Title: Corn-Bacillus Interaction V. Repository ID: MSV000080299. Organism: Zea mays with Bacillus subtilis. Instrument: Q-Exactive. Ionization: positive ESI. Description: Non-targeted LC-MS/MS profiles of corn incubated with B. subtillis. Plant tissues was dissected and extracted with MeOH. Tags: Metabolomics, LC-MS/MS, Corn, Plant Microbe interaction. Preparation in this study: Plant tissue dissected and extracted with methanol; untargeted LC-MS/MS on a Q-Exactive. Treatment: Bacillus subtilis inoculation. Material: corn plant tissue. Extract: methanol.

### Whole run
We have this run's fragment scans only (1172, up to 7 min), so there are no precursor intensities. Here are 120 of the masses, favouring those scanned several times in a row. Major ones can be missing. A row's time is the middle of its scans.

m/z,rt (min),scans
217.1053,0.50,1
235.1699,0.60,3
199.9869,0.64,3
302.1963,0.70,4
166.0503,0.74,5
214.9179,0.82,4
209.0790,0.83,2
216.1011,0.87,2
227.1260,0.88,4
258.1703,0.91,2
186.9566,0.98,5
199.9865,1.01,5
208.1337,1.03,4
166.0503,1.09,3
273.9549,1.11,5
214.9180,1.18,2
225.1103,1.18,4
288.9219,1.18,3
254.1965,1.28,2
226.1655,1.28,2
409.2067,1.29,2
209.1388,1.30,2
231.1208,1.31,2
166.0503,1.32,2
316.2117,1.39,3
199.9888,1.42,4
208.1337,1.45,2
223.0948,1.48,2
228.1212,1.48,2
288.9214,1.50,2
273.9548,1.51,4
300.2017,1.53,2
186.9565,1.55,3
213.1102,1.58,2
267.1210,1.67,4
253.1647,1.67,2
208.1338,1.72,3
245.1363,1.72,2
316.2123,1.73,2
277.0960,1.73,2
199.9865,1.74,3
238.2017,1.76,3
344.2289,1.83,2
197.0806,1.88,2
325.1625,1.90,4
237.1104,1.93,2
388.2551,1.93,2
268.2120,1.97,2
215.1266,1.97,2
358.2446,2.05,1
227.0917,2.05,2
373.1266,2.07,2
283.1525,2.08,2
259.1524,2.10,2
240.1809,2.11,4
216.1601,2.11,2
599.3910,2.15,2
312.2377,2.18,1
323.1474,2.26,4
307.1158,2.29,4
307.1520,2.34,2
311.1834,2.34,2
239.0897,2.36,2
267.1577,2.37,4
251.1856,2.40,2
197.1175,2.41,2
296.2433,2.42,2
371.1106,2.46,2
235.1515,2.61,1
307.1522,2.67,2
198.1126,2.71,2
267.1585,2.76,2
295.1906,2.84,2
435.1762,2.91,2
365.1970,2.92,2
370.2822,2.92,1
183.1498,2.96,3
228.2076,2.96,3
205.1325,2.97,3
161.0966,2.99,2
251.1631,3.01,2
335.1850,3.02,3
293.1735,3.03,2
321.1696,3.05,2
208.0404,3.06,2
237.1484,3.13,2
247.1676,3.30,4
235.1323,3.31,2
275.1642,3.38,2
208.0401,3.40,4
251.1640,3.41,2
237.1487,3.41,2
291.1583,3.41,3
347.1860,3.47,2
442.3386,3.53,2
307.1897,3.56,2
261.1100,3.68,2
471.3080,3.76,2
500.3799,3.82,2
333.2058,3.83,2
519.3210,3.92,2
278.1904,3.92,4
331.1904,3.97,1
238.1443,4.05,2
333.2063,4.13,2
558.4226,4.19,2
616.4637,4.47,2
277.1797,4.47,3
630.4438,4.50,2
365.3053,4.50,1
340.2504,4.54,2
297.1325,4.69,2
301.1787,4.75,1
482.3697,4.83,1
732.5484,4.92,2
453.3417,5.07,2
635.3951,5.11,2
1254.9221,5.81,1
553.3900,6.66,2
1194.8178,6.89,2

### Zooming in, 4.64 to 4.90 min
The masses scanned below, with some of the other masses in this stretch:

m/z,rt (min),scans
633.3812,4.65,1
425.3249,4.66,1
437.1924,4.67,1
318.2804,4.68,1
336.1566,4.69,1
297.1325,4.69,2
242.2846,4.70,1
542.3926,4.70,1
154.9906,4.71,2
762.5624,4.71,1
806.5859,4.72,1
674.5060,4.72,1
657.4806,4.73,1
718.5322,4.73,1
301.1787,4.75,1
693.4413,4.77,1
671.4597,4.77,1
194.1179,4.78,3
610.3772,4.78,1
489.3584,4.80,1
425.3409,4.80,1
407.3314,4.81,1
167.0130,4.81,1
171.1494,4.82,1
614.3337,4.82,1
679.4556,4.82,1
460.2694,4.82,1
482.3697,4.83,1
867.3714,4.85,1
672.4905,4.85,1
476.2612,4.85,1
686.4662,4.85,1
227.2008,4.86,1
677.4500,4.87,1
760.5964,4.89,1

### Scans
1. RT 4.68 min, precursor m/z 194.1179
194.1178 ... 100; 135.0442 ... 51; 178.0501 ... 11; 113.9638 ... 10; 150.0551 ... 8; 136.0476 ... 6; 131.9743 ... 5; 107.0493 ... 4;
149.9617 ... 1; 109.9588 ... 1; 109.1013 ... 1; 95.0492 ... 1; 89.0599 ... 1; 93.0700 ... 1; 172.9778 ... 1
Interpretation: Precursor loses C3H9N to 135.0442. Assigned product ions: 150.0551 C8H8NO2+, 135.0442 C8H7O2+, 107.0493 C7H7O+. Ion C11H16NO2+, likely [M+H]+ of C11H15NO2; structure open. (p = 0.74)

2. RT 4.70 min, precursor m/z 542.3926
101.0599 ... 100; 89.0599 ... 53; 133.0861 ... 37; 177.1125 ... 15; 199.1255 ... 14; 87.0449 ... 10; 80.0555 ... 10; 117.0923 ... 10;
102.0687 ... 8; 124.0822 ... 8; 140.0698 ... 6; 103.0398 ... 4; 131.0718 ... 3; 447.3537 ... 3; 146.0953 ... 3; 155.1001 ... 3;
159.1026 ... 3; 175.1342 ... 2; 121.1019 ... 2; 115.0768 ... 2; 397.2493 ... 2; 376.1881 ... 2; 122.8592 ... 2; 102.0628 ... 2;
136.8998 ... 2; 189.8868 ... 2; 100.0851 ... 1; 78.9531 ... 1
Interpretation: Fragments: 177.1125 C8H17O4+, 133.0861 C6H13O3+, 101.0599 C5H9O2+, 89.0599 C4H9O2+, 87.0449 C4H7O2+. Tentative composition C26H56NO10+. (p = 0.64)

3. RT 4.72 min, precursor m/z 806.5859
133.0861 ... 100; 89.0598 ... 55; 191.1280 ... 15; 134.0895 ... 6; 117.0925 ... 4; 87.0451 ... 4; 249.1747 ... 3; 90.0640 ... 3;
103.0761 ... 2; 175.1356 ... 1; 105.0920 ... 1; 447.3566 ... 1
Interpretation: Small ions: 133.0861 C6H13O3+, 89.0598 C4H9O2+.

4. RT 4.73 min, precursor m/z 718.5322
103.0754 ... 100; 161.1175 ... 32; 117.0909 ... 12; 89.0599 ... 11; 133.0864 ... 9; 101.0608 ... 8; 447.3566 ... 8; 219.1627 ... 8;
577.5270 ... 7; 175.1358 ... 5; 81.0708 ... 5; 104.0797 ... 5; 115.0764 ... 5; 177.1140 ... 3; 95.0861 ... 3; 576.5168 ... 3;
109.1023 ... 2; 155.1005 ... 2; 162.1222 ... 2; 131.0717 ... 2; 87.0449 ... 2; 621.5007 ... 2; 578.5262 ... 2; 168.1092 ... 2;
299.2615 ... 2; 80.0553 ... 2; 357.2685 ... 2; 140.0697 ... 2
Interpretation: Peaks explained: 161.1175 C8H17O3+, 133.0864 C6H13O3+, 117.0909 C6H13O2+, 103.0754 C5H11O2+, 89.0599 C4H9O2+, 81.0708 C6H9+. Ion C35H76NO13+, likely [M+NH4]+ of C35H72O13; structure open. (p = 0.85).
Ranked candidates for C35H72O13 [M+NH4]+: CC(O)COC(C)COC(C)COC(C)COC(C)COC(C)COC(C)COC(C)COC(C)COC(C)COC(C)COCCO (in silico) (13%); CC(CO)OCC(C)OCC(C)OCC(C)OCC(C)OCC(C)OCC(C)OCC(C)OCC(C)OCC(C)OCC(C)OCCO (in silico) (5%); not listed (82%)

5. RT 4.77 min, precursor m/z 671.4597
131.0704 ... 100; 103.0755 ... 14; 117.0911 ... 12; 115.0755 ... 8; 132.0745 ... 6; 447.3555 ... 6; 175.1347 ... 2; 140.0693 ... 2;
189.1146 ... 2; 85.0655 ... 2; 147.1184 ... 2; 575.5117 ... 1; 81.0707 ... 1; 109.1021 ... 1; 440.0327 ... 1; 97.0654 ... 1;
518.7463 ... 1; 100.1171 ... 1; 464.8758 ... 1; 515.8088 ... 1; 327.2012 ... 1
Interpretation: Tentative composition C33H67O13+. Another ion of the same compound would help confirm this. (p = 0.55)

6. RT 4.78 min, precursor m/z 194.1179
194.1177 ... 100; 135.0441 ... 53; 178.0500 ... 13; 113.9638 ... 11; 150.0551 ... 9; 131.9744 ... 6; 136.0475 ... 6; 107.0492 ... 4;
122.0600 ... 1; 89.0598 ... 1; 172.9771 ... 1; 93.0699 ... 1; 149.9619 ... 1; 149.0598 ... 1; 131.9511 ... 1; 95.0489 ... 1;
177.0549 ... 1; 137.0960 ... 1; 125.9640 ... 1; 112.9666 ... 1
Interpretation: Precursor loses C3H9N to 135.0441. Assigned ions: 150.0551 C8H8NO2+, 135.0441 C8H7O2+. Ion C11H16NO2+, likely [M+H]+ of C11H15NO2; structure open. (p = 0.74)

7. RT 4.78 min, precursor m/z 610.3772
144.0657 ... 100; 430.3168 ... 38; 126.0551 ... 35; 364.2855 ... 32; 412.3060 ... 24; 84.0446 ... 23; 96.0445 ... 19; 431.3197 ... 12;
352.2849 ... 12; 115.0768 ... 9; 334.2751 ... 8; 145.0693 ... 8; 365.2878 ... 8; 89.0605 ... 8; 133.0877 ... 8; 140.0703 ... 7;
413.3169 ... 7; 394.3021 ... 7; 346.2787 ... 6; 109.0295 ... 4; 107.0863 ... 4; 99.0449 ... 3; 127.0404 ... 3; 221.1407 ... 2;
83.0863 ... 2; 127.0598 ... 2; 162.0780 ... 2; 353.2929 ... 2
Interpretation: Small ions: 144.0657 C6H10NO3+, 126.0551 C6H8NO2+, 96.0445 C5H6NO+, 89.0605 C4H9O2+, 84.0446 C4H6NO+.

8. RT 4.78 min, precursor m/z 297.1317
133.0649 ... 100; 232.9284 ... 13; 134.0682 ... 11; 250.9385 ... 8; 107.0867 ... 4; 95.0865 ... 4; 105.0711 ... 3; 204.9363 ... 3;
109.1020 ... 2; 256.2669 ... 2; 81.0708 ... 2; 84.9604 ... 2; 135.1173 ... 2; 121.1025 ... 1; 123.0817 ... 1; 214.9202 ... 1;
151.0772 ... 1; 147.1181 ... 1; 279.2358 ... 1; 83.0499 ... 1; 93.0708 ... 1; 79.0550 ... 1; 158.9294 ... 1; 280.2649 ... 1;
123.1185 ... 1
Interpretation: Ion C15H21O6+, likely [M+H]+ of C15H20O6; structure open. (p = 0.86)

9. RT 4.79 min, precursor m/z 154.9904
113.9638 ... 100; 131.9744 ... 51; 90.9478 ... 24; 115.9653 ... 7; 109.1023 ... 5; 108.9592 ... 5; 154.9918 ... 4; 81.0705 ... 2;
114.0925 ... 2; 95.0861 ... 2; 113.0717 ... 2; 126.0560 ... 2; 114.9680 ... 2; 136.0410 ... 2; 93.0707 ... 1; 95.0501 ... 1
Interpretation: Reads as inorganic or metal-containing ion. (p = 0.80)

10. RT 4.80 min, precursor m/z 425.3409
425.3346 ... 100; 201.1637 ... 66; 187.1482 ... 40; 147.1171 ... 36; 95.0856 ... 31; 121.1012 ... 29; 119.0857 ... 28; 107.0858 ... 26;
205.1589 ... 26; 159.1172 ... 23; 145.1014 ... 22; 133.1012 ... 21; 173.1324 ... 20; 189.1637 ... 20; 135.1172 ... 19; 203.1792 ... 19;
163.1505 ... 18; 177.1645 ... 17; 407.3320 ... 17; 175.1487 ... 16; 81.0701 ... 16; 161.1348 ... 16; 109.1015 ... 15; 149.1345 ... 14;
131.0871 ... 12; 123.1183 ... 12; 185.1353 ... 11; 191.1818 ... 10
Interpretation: Ranked ion formulas (unconfirmed): C29H45O2+ 0.89. Under C29H45O2+: assigned ions: 201.1637 C15H21+, 187.1482 C14H19+, 147.1171 C11H15+.

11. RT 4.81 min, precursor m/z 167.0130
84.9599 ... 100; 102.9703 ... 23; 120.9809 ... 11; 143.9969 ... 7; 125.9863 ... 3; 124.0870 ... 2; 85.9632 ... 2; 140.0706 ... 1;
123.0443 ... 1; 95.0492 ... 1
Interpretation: Likely calcium adduct ion: CaC5H7N2O2+. (p = 0.89)

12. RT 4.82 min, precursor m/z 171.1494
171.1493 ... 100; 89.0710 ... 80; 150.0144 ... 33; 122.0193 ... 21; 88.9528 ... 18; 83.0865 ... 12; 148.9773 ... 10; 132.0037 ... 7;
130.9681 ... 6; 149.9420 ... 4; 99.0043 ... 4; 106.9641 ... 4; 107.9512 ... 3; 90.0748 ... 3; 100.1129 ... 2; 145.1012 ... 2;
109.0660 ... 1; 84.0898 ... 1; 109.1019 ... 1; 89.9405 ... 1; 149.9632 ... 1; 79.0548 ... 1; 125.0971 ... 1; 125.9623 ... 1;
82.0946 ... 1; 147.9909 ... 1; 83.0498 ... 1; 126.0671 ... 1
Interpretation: Ion C9H19N2O+, likely [M+H]+ of C9H18N2O; structure open. This scan alone may not settle the call. (p = 0.78)

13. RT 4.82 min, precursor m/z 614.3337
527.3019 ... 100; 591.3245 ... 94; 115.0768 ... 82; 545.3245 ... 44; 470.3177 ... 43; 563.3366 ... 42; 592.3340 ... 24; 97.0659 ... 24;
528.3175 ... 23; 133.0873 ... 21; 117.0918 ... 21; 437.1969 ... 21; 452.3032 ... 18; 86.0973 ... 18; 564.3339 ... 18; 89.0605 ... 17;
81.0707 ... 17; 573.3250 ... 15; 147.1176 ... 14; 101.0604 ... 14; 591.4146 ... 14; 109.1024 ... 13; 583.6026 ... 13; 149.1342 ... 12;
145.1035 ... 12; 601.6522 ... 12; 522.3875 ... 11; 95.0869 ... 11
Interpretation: Tentative composition C27H53NO12P+. This scan alone may not settle the call.

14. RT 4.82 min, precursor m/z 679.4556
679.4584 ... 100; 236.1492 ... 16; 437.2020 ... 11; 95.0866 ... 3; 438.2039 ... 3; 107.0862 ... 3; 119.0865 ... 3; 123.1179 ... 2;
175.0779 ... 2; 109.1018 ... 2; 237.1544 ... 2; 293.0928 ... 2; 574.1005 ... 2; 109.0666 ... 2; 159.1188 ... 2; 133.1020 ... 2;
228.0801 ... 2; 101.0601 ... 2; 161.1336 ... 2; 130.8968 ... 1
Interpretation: Small ions: 133.1020 C10H13+, 109.1018 C8H13+, 107.0862 C8H11+, 101.0601 C5H9O2+.

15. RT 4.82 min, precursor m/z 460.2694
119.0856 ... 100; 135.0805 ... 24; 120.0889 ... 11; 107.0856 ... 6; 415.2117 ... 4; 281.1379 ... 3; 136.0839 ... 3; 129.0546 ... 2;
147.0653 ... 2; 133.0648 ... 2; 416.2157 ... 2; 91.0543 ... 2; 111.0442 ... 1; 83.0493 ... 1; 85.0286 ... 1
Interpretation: Tentative composition C26H38NO6+. This scan alone may not settle the call. (p = 0.70)

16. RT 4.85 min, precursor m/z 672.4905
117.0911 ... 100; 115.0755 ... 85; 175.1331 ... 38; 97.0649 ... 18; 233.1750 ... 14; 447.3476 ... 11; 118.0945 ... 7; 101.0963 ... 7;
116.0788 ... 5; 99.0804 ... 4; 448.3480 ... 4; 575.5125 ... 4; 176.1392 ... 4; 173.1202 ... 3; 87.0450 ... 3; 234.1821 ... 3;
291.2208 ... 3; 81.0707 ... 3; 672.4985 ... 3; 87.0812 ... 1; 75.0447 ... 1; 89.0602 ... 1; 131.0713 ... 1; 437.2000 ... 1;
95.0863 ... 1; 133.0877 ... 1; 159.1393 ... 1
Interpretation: Assigned ions: 117.0911 C6H13O2+, 115.0755 C6H11O2+. Ion C33H70NO12+, likely [M+NH4]+ of C33H66O12; structure open. (p = 0.85).
Ranked candidates for C33H66O12 [M+NH4]+: CC(O)COC(C)COC(C)COC(C)COC(C)COC(C)COC(C)COC(C)COC(C)COC(C)COCC1CO1 (in silico) (13%); not listed (87%)

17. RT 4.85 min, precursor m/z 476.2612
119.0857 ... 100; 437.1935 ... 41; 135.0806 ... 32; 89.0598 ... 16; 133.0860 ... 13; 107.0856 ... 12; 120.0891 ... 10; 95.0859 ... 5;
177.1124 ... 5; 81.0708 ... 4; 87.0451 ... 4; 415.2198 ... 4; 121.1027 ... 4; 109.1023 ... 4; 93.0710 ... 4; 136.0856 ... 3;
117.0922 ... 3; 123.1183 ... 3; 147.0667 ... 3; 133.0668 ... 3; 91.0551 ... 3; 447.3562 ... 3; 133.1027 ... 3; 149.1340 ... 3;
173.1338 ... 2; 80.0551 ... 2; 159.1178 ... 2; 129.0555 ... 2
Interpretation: Small ions: 135.0806 C9H11O+, 133.0860 C6H13O3+, 119.0857 C9H11+, 107.0856 C8H11+, 89.0598 C4H9O2+.

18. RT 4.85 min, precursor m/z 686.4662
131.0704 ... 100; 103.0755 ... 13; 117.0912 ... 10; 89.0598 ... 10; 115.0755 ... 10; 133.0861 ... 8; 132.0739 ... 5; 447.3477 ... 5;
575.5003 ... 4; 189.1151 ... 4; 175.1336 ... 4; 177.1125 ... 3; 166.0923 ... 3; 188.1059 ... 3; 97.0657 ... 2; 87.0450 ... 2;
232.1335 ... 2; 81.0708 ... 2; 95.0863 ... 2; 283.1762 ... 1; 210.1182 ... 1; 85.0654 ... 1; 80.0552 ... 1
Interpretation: Peaks explained: 133.0861 C6H13O3+, 131.0704 C6H11O3+, 117.0912 C6H13O2+, 115.0755 C6H11O2+, 103.0755 C5H11O2+, 89.0598 C4H9O2+. Tentative composition C33H68NO13+. (p = 0.68)

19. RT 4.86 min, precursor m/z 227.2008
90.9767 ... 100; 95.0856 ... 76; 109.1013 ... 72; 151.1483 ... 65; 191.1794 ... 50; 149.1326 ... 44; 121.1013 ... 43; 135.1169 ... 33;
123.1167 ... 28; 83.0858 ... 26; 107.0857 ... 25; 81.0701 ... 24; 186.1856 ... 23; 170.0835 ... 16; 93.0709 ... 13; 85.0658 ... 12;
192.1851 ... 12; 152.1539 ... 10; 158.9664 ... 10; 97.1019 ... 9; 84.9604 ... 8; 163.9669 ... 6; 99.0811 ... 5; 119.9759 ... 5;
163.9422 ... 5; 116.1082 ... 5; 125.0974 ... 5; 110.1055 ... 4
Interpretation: Precursor loses 2 H2O to 191.1794. Assigned product ions: 109.1013 C8H13+, 95.0856 C7H11+. Ion C14H27O2+, likely [M+H]+ of C14H26O2; structure open. (p = 0.98)

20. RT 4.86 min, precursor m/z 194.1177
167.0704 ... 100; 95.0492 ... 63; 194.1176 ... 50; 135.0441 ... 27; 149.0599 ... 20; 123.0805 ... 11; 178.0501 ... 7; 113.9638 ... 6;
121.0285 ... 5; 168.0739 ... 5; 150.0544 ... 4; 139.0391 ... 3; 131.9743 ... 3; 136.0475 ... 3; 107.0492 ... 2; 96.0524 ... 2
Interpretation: Precursor loses C2H7N to 149.0599, C3H9N to 135.0441. Fragments: 135.0441 C8H7O2+, 95.0492 C6H7O+. The ion is C11H16NO2+. (p = 0.92)

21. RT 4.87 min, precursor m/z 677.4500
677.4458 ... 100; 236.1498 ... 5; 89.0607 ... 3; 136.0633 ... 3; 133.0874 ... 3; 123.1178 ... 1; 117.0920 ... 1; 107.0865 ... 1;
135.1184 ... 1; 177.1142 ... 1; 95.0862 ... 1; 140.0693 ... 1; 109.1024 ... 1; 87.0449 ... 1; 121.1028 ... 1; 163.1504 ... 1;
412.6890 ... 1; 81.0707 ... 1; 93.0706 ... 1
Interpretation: Tentative composition C33H66NaO12+. Another ion of the same compound would help confirm this.

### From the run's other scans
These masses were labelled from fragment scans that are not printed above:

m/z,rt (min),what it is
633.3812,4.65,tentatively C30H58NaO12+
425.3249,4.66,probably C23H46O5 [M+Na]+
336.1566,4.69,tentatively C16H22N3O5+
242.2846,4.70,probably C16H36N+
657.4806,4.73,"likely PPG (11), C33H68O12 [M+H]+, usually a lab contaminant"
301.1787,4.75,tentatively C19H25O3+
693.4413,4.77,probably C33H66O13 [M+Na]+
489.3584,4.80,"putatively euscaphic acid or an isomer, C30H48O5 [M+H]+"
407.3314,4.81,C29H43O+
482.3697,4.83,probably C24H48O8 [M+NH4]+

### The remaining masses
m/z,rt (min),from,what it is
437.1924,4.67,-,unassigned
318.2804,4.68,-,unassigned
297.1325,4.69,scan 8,probably C15H20O6 [M+H]+
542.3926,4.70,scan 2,tentatively C26H56NO10+
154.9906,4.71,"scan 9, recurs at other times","probably an inorganic or metal-containing ion (perhaps background, or a peak's tail)"
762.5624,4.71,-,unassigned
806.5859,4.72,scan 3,unassigned
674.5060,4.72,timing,"probably [M+NH4]+ of the molecule that gives 657.4806 (likely PPG (11)), usually a lab contaminant"
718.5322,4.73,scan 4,probably C35H72O13 [M+NH4]+
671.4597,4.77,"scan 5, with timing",probably [M+H]+ of the molecule that gives 693.4413 (C33H66O13)
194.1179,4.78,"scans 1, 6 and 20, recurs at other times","probably C11H15NO2 [M+H]+ (perhaps background, or a peak's tail)"
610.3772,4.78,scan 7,unassigned
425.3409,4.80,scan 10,unassigned
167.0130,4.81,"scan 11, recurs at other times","probably a calcium adduct ion (perhaps background, or a peak's tail)"
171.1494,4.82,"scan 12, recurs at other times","probably C9H18N2O [M+H]+ (perhaps background, or a peak's tail)"
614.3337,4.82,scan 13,tentatively C27H53NO12P+
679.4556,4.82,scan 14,unassigned
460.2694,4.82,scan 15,tentatively C26H38NO6+
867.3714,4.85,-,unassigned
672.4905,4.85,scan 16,probably C33H66O12 [M+NH4]+
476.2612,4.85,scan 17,unassigned
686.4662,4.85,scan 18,tentatively C33H68NO13+
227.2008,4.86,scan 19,probably C14H26O2 [M+H]+
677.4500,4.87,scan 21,tentatively C33H66NaO12+
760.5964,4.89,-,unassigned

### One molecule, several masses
- At 4.73 min, 2 masses probably come from one molecule, likely PPG (11) (C33H68O12), usually a lab contaminant: 657.4806 [M+H]+ and 674.5060 [M+NH4]+.
- At 4.77 min, 2 masses probably come from one molecule, C33H66O13: 693.4413 [M+Na]+ and 671.4597 [M+H]+.